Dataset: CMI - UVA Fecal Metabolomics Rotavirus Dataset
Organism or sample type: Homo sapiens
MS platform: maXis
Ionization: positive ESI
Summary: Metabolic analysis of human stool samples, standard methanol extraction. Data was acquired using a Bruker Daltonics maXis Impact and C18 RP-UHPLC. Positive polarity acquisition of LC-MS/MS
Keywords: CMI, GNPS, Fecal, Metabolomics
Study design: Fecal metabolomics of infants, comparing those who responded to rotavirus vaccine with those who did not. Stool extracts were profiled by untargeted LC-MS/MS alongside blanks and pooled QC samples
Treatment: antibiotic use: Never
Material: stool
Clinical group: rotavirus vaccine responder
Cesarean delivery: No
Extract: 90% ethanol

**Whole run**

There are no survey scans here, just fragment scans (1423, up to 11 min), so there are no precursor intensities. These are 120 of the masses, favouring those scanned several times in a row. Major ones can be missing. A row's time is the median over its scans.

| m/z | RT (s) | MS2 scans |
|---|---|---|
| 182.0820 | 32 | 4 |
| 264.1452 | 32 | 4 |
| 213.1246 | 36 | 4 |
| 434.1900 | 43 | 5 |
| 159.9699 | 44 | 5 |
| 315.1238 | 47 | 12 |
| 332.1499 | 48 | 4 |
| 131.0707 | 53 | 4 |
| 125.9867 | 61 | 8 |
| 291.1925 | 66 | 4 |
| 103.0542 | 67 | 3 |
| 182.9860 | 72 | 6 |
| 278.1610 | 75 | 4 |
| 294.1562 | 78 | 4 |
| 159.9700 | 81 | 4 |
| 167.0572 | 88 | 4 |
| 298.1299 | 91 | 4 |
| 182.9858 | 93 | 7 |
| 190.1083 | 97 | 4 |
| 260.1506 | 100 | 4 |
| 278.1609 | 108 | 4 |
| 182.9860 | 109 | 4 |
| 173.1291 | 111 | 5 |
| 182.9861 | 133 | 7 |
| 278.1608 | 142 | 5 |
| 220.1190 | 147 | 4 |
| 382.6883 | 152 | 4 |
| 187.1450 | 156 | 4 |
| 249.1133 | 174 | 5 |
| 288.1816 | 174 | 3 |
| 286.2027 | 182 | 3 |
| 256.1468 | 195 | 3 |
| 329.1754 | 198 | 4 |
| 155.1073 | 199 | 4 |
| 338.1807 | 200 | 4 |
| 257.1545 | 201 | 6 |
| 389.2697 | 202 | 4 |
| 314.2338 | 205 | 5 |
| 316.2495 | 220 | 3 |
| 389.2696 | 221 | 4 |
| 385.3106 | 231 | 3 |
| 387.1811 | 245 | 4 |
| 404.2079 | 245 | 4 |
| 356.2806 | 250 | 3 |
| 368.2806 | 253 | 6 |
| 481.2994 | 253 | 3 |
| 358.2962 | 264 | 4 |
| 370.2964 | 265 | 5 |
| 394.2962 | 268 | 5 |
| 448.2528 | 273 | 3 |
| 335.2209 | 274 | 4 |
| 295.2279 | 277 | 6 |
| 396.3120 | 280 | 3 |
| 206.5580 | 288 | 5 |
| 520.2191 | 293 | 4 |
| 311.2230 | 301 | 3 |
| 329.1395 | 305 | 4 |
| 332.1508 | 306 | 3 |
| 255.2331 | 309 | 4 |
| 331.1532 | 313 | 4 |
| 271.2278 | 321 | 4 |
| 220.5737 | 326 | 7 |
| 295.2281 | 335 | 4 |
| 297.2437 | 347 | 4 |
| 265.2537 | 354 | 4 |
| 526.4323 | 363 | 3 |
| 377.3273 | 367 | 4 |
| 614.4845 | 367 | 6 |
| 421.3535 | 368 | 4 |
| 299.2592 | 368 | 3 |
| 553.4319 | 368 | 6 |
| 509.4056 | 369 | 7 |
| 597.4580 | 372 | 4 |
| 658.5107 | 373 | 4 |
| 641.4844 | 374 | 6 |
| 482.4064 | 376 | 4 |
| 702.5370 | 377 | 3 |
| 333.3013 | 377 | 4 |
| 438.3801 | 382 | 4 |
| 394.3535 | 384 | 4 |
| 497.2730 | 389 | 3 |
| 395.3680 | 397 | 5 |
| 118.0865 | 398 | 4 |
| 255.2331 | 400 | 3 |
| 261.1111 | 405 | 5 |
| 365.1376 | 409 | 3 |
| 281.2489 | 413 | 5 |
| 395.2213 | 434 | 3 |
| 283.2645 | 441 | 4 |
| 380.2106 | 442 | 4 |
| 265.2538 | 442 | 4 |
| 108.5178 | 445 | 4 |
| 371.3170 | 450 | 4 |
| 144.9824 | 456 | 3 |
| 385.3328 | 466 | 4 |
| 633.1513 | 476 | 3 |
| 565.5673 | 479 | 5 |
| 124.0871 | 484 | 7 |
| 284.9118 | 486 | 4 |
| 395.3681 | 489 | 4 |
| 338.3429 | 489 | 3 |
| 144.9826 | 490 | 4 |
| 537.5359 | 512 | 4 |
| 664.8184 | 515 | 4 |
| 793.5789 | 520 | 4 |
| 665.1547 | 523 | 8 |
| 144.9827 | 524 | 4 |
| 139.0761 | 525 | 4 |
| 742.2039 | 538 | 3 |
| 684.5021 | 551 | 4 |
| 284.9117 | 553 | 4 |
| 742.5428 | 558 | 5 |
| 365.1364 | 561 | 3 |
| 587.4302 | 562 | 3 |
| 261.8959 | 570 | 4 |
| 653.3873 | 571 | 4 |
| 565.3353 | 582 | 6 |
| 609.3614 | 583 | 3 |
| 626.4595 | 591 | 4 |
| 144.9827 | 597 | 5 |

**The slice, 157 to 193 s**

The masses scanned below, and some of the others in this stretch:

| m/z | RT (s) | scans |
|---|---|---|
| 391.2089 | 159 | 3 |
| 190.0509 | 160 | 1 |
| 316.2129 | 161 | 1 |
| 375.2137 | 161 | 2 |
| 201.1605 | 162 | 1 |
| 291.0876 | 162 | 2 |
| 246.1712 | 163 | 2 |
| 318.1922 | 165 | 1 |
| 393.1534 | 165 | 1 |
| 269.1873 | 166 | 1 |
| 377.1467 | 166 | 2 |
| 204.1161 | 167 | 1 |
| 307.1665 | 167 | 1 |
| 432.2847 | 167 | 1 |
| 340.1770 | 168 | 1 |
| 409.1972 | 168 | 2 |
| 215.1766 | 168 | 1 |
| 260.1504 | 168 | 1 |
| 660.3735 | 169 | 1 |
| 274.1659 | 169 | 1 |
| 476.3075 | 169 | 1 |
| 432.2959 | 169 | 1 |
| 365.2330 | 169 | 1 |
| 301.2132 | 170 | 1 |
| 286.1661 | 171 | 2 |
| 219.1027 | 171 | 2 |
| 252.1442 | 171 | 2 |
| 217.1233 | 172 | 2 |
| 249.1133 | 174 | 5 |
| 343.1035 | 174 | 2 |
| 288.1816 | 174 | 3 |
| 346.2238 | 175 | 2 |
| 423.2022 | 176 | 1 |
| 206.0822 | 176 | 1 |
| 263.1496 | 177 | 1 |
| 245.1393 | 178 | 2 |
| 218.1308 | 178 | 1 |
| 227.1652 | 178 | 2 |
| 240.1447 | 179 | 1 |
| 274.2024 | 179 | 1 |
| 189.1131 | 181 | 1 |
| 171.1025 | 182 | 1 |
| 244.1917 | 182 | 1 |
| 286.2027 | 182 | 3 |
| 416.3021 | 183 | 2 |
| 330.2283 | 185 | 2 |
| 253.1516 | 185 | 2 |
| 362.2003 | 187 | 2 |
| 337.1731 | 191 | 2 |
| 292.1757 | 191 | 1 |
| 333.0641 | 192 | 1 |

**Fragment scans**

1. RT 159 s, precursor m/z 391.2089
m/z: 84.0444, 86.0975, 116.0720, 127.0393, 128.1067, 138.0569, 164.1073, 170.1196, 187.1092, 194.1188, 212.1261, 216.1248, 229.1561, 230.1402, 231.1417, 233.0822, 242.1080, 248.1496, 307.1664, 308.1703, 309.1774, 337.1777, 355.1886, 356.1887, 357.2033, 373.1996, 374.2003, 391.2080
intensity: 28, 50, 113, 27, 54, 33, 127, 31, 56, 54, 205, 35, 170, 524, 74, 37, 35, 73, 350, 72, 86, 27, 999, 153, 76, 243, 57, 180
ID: Ion C17H31N2O8+, likely [M+H]+ of C17H30N2O8; structure open. (p = 0.91). Class: Carboxylic acids and derivatives.
Fragment ions:
  m/z 86.0975 C5H12N+
  m/z 128.1067 C7H14NO+
  m/z 164.1073 C10H14NO+
  m/z 187.1092 C8H15N2O3+
  m/z 194.1188 C11H16NO2+
  m/z 229.1561 C11H21N2O3+
  m/z 230.1402 C11H20NO4+
  m/z 248.1496 C11H22NO5+
  m/z 307.1664 C16H23N2O4+
  m/z 355.1886 C17H27N2O6+
  m/z 391.2080 precursor
Structure candidates for C17H30N2O8 [M+H]+, most likely first:
  CC(C)CC(NCC(=O)C(O)C(O)C(O)CO)C(=O)N1CCCC1C(=O)O (in silico), p=0.17
  CCC(C)C(NCC(=O)C(O)C(O)C(O)CO)C(=O)N1CCCC1C(=O)O (in silico), p=0.03
  something else, p=0.80

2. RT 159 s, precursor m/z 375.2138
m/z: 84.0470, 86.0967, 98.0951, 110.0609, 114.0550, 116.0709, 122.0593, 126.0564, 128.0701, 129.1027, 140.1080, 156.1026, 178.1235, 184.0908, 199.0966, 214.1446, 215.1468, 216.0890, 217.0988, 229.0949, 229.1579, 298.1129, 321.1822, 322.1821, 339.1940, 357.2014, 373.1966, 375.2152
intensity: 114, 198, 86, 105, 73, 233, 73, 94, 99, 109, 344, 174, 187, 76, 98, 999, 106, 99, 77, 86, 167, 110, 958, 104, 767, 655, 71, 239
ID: The ion is C17H31N2O7+. Possibly formed in the source. (p = 0.96).
Fragment ions:
  m/z 86.0967 C5H12N+
  m/z 110.0609 C6H8NO+
  m/z 114.0550 C5H8NO2+
  m/z 116.0709 C5H10NO2+
  m/z 128.0701 C6H10NO2+
  m/z 129.1027 C6H13N2O+
  m/z 140.1080 C8H14NO+
  m/z 156.1026 C8H14NO2+
  m/z 178.1235 C11H16NO+
  m/z 199.0966 C10H15O4+
  m/z 214.1446 C11H20NO3+
  m/z 321.1822 C17H25N2O4+
  m/z 375.2152 precursor

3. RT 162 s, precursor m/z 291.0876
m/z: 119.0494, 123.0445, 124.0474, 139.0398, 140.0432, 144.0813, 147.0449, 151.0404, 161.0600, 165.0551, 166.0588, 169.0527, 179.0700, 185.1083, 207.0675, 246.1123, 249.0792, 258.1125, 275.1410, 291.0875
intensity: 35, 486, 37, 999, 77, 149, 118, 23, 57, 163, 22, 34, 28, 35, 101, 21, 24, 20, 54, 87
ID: C15H14O6, seen as [M+H]+. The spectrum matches epicatechin, Oc1cc(O)c2c(c1)OC(c1ccc(O)c(O)c1)C(O)C2 (MSI level 2). Alternative with the same formula: 3`,4,4`,5,7-Pentahydroxyflavan (Oc1cc(O)c2c(c1)OC(c1ccc(O)c(O)c1)CC2O). (Phenylpropanoids and polyketides / Flavonoids).
Fragment ions:
  m/z 119.0494 C8H7O+
  m/z 123.0445 C7H7O2+
  m/z 139.0398 C7H7O3+
  m/z 147.0449 C9H7O2+
  m/z 161.0600 C10H9O2+
  m/z 165.0551 C9H9O3+
  m/z 179.0700 C10H11O3+
  m/z 291.0875 precursor

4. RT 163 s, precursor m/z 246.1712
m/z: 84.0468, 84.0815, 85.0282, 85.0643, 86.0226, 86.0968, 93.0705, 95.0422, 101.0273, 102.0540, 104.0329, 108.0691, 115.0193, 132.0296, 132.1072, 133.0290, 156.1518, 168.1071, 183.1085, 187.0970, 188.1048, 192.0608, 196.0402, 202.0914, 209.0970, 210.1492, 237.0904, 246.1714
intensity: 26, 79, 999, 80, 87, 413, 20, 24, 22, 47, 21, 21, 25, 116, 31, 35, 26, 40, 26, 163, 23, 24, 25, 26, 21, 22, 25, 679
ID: The ion is C12H24NO4+. (p = 0.99).
Fragment ions:
  m/z 84.0815 C5H10N+
  m/z 85.0282 C4H5O2+
  m/z 85.0643 C5H9O+
  m/z 86.0968 C5H12N+
  m/z 132.0296 C4H6NO4+
  m/z 187.0970 C9H15O4+
  m/z 246.1714 precursor

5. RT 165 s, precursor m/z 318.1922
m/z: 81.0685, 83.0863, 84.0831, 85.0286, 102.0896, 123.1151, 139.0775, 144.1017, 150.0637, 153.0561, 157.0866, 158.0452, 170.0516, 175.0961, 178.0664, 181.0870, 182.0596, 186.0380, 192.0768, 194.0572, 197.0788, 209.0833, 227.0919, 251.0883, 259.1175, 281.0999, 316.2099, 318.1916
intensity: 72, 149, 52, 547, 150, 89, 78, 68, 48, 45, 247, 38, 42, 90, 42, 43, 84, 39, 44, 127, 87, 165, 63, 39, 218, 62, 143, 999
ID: acylcarnitine; CAR 8:1;O2; C15H27NO6; [M+H]+.
Fragment ions:
  m/z 83.0863 C6H11+
  m/z 85.0286 C4H5O2+
  m/z 144.1017 C7H14NO2+
  m/z 157.0866 C8H13O3+
  m/z 158.0452 C6H8NO4+
  m/z 175.0961 C8H15O4+
  m/z 259.1175 C12H19O6+
  m/z 318.1916 precursor

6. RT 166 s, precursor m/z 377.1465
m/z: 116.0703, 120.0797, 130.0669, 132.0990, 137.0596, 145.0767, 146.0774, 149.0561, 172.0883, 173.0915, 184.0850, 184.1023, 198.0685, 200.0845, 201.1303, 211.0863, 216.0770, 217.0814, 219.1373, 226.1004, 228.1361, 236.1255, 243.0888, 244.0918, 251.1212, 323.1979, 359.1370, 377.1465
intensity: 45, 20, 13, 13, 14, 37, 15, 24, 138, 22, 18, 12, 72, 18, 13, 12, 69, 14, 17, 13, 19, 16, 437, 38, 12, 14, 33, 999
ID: Likely Riboflavin, Cc1cc2nc3c(=O)[nH]c(=O)nc-3n(CC(O)C(O)C(O)CO)c2cc1C (C17H20N4O6, [M+H]+). (p = 0.90). Class: Pteridines and derivatives.
Fragment ions:
  m/z 116.0703 C5H10NO2+
  m/z 145.0767 C9H9N2+
  m/z 149.0561 C4H9N2O4+
  m/z 198.0685 C13H10O2+•
  m/z 216.0770 C11H10N3O2+
  m/z 243.0888 C12H11N4O2+
  m/z 359.1370 C17H19N4O5+
  m/z 377.1465 precursor
Structure candidates for C17H20N4O6 [M+H]+, most likely first:
  Riboflavin, Cc1cc2nc3c(=O)[nH]c(=O)nc-3n(CC(O)C(O)C(O)CO)c2cc1C, p=0.90
  something else, p=0.10

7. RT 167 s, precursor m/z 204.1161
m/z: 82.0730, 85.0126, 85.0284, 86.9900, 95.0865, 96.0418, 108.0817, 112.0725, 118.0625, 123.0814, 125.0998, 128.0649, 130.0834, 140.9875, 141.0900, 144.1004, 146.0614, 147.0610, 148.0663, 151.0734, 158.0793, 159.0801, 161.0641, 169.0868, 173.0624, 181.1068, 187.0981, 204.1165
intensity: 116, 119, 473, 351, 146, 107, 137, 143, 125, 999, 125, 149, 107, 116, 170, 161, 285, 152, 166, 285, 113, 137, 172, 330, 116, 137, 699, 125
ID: No formula scored well. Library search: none.

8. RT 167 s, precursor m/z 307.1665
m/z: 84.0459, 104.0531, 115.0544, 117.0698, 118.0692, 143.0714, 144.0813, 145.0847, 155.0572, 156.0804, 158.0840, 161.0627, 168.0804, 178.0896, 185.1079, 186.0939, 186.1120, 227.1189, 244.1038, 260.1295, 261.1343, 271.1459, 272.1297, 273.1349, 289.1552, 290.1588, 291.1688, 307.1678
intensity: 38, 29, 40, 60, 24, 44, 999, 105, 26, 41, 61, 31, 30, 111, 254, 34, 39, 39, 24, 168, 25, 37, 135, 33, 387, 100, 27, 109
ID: Ion C16H23N2O4+, likely [M+H]+ of C16H22N2O4; structure open. (p = 0.96).
Fragment ions:
  m/z 117.0698 C9H9+
  m/z 143.0714 C7H11O3+
  m/z 144.0813 C10H10N+
  m/z 156.0804 C11H10N+
  m/z 185.1079 C12H13N2+
  m/z 260.1295 C15H18NO3+
  m/z 272.1297 C16H18NO3+
  m/z 289.1552 C16H21N2O3+
  m/z 307.1678 precursor

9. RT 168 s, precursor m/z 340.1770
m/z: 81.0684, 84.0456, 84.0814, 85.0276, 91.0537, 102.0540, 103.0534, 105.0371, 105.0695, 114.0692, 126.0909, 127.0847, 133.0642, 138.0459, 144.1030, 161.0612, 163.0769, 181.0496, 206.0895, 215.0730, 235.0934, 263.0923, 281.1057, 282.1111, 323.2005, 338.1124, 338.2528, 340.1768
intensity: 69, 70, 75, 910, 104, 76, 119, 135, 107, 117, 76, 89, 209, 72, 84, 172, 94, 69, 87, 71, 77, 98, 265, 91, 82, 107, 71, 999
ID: The ion is C17H26NO6+. (p = 0.95).
Fragment ions:
  m/z 84.0456 C4H6NO+
  m/z 84.0814 C5H10N+
  m/z 85.0276 C4H5O2+
  m/z 91.0537 C7H7+
  m/z 105.0695 C8H9+
  m/z 126.0909 C7H12NO+
  m/z 133.0642 C9H9O+
  m/z 144.1030 C7H14NO2+
  m/z 181.0496 C9H9O4+
  m/z 263.0923 C14H15O5+

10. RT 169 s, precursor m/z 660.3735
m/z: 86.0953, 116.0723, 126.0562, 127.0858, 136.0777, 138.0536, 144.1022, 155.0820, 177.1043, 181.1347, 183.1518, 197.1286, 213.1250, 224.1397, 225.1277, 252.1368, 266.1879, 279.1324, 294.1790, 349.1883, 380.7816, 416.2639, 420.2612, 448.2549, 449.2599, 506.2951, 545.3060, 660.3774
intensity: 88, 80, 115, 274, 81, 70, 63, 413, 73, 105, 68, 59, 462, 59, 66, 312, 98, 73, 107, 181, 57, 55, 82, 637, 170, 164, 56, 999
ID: Small ions: 155.0820 C7H11N2O2+, 144.1022 C7H14NO2+. No formula scored well. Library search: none.

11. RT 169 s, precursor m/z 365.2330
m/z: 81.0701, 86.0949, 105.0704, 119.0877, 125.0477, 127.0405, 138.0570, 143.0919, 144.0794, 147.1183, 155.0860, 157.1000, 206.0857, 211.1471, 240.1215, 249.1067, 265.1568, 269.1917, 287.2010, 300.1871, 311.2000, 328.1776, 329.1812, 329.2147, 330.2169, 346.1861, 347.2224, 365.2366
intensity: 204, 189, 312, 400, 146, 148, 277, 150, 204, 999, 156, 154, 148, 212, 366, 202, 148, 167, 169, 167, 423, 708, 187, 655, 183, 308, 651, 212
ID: Losses from the precursor: H2O to 347.2224, 3 H2O to 311.2000. Small ions: 155.0860 C12H11+, 105.0704 C8H9+, 81.0701 C6H9+. No formula scored well. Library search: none.

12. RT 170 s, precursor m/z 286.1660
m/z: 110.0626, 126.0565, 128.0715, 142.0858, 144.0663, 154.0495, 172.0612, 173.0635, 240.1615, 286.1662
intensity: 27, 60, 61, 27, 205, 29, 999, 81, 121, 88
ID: Ion C14H24NO5+, likely [M+H]+ of C14H23NO5; structure open. (p = 0.97). Class: Carboxylic acids and derivatives.
Fragment ions:
  m/z 128.0715 C6H10NO2+
  m/z 144.0663 C6H10NO3+
  m/z 172.0612 C7H10NO4+
  m/z 286.1662 precursor

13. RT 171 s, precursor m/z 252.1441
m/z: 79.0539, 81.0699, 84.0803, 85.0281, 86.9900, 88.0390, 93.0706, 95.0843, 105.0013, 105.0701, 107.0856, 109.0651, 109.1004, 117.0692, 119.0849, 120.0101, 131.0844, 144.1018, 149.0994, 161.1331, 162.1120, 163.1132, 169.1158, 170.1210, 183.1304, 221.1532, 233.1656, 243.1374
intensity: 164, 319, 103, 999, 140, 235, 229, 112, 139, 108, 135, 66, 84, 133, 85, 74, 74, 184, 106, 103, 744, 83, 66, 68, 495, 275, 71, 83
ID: Small ions: 161.1331 C12H17+, 93.0706 C7H9+, 88.0390 C3H6NO2+. No formula scored well. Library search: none.

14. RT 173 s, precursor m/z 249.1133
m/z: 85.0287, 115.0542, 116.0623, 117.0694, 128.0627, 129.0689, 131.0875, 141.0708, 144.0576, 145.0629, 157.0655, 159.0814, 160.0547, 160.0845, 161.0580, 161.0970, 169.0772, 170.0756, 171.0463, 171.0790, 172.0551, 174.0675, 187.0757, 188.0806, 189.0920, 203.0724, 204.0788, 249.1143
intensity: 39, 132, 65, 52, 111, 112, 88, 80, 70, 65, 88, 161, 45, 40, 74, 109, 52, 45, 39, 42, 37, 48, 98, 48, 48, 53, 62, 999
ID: The ion is C14H17O4+. (p = 1.00).
Fragment ions:
  m/z 85.0287 C4H5O2+
  m/z 115.0542 C9H7+
  m/z 116.0623 C9H8+•
  m/z 117.0694 C9H9+
  m/z 128.0627 C10H8+•
  m/z 141.0708 C11H9+
  m/z 144.0576 C10H8O+•
  m/z 157.0655 C11H9O+
  m/z 159.0814 C11H11O+
  m/z 161.0970 C11H13O+
  m/z 174.0675 C11H10O2+•
  m/z 187.0757 C12H11O2+
  m/z 189.0920 C12H13O2+
  m/z 204.0788 C12H12O3+•
  m/z 249.1143 precursor

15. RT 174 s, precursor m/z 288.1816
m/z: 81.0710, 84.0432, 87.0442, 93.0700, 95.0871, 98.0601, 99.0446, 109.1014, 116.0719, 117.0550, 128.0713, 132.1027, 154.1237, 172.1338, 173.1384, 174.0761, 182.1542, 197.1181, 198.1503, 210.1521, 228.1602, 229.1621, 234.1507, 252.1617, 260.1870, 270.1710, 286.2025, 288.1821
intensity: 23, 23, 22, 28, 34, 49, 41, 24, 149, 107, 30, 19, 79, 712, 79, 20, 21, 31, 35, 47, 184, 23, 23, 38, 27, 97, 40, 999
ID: The ion is C14H26NO5+. (p = 0.99).
Fragment ions:
  m/z 98.0601 C5H8NO+
  m/z 99.0446 C5H7O2+
  m/z 117.0550 C5H9O3+
  m/z 128.0713 C6H10NO2+
  m/z 154.1237 C9H16NO+
  m/z 172.1338 C9H18NO2+
  m/z 197.1181 C11H17O3+
  m/z 198.1503 C11H20NO2+
  m/z 228.1602 C12H22NO3+
  m/z 270.1710 C14H24NO4+
  m/z 288.1821 precursor

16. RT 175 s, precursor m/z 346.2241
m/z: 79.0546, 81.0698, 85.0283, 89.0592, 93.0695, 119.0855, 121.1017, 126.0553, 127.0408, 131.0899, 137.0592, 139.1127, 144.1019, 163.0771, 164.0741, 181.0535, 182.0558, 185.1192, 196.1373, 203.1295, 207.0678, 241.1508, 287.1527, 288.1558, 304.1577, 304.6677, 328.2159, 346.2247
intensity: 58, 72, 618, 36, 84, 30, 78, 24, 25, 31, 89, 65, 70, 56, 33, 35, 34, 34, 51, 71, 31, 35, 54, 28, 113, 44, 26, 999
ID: Lipid: CAR 10:1;O2 (C17H31NO6, [M+H]+).
Fragment ions:
  m/z 79.0546 C6H7+
  m/z 81.0698 C6H9+
  m/z 85.0283 C4H5O2+
  m/z 89.0592 C4H9O2+
  m/z 93.0695 C7H9+
  m/z 119.0855 C9H11+
  m/z 121.1017 C9H13+
  m/z 137.0592 C8H9O2+
  m/z 139.1127 C9H15O+
  m/z 144.1019 C7H14NO2+
  m/z 346.2247 precursor

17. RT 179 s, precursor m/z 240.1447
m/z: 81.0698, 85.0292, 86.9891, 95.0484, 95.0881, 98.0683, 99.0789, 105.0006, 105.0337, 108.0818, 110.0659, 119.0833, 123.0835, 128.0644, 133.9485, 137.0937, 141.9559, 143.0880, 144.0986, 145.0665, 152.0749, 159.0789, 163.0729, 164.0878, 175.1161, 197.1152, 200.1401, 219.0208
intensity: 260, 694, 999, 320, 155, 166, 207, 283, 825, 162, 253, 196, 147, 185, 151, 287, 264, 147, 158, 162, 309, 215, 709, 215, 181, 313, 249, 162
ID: No formula scored well. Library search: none.

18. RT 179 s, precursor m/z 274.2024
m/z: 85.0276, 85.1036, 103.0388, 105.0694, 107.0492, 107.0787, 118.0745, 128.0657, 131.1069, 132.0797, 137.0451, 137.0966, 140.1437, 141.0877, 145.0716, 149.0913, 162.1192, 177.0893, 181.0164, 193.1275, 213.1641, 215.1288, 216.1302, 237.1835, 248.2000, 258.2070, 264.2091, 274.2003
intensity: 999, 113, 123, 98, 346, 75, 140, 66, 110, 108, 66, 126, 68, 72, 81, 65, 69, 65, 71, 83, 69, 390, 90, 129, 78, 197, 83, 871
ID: Losses from the precursor: C3H9N to 215.1288. Small ions: 140.1437 C9H18N+, 131.1069 C7H15O2+, 103.0388 C4H7O3+. No formula scored well. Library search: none.

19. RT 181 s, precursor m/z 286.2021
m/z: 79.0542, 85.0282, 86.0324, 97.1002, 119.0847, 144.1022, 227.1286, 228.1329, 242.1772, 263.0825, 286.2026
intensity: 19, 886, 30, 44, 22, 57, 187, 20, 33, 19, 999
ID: acylcarnitine; CAR 8:1; C15H27NO4; [M+H]+.
Fragment ions:
  m/z 85.0282 C4H5O2+
  m/z 144.1022 C7H14NO2+
  m/z 227.1286 C12H19O4+
  m/z 286.2026 precursor

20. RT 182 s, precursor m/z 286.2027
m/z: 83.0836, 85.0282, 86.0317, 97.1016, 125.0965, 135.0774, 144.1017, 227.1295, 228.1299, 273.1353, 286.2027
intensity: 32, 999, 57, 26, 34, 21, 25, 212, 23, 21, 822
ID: Fragments are those of a acylcarnitine. Mass fits CAR 8:1, C15H27NO4, as [M+H]+.
Fragment ions:
  m/z 85.0282 C4H5O2+
  m/z 286.2027 precursor

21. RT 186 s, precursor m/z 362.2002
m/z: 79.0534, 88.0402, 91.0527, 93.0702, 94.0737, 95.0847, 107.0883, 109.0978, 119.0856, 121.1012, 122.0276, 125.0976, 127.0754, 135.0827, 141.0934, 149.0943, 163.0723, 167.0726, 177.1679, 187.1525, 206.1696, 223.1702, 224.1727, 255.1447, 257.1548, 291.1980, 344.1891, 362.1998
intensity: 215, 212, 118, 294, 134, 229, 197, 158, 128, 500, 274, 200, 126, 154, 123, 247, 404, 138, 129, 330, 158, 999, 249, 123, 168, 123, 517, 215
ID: Ion formula probably C17H32NO5S+.

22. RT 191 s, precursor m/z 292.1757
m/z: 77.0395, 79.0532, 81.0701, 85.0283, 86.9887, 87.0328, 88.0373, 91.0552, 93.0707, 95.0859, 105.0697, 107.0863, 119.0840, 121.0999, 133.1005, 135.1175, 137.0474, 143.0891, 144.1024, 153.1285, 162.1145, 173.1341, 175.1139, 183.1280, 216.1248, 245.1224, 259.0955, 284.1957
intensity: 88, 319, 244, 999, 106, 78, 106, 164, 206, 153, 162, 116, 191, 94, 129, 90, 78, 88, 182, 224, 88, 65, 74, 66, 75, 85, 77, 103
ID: Lipid: CAR 6:0;O2 (C13H25NO6, [M+H]+).
Fragment ions:
  m/z 77.0395 C6H5+
  m/z 81.0701 C6H9+
  m/z 85.0283 C4H5O2+
  m/z 91.0552 C7H7+
  m/z 93.0707 C7H9+
  m/z 95.0859 C7H11+
  m/z 105.0697 C8H9+
  m/z 107.0863 C8H11+
  m/z 135.1175 C10H15+
  m/z 144.1024 C7H14NO2+
  m/z 153.1285 C10H17O+

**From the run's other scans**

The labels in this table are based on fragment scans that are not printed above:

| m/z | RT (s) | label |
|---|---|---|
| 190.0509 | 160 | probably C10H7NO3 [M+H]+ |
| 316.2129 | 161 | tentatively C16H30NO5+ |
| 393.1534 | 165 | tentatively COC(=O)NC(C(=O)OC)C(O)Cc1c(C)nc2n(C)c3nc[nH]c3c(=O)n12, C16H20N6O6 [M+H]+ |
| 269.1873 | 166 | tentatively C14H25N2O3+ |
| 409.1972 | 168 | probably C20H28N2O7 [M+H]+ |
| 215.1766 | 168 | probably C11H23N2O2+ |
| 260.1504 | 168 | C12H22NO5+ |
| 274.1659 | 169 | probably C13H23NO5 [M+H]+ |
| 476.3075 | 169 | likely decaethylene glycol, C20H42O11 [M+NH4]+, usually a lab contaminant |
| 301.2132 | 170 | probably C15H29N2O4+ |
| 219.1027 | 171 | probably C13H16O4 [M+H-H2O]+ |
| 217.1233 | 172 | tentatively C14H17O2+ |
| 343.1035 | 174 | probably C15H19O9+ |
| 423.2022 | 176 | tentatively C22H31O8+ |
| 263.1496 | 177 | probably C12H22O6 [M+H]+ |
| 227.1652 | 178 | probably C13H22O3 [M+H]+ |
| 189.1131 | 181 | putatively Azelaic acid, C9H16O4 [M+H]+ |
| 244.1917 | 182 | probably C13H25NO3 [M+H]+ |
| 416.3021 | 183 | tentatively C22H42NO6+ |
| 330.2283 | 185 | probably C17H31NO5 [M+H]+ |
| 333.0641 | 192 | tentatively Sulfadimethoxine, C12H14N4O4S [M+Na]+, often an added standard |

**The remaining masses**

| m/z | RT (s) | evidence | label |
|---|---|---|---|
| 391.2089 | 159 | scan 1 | probably C17H30N2O8 [M+H]+ |
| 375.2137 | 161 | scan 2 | C17H31N2O7+ |
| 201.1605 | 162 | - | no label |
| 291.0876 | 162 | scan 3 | putatively epicatechin or an isomer, C15H14O6 [M+H]+ |
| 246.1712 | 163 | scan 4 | C12H24NO4+ |
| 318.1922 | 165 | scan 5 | CAR 8:1;O2, C15H27NO6 [M+H]+ |
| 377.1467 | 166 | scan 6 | likely Riboflavin, C17H20N4O6 [M+H]+ |
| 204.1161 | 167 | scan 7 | no label |
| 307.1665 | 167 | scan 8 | probably C16H22N2O4 [M+H]+ |
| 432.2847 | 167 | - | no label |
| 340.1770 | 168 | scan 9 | C17H26NO6+ |
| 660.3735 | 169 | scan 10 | no label |
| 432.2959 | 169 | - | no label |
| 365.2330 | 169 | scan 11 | no label |
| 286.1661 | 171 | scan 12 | probably C14H23NO5 [M+H]+ |
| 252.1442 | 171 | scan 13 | no label |
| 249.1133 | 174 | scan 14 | C14H17O4+ |
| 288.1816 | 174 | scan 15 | C14H26NO5+ |
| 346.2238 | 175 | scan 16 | CAR 10:1;O2, C17H31NO6 [M+H]+ |
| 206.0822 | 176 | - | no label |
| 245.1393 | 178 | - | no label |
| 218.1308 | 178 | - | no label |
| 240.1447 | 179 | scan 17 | no label |
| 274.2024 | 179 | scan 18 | no label |
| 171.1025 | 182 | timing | probably [M+H-H2O]+ of the molecule that gives 189.1131 (putatively Azelaic acid) |
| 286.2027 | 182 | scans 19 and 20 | CAR 8:1, C15H27NO4 [M+H]+ |
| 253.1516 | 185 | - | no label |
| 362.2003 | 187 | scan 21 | tentatively C17H32NO5S+ |
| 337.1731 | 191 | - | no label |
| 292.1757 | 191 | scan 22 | CAR 6:0;O2, C13H25NO6 [M+H]+ |

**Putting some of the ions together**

- At 181 s, 2 masses probably come from one molecule, putatively Azelaic acid (C9H16O4): 189.1131 [M+H]+ and 171.1025 [M+H-H2O]+.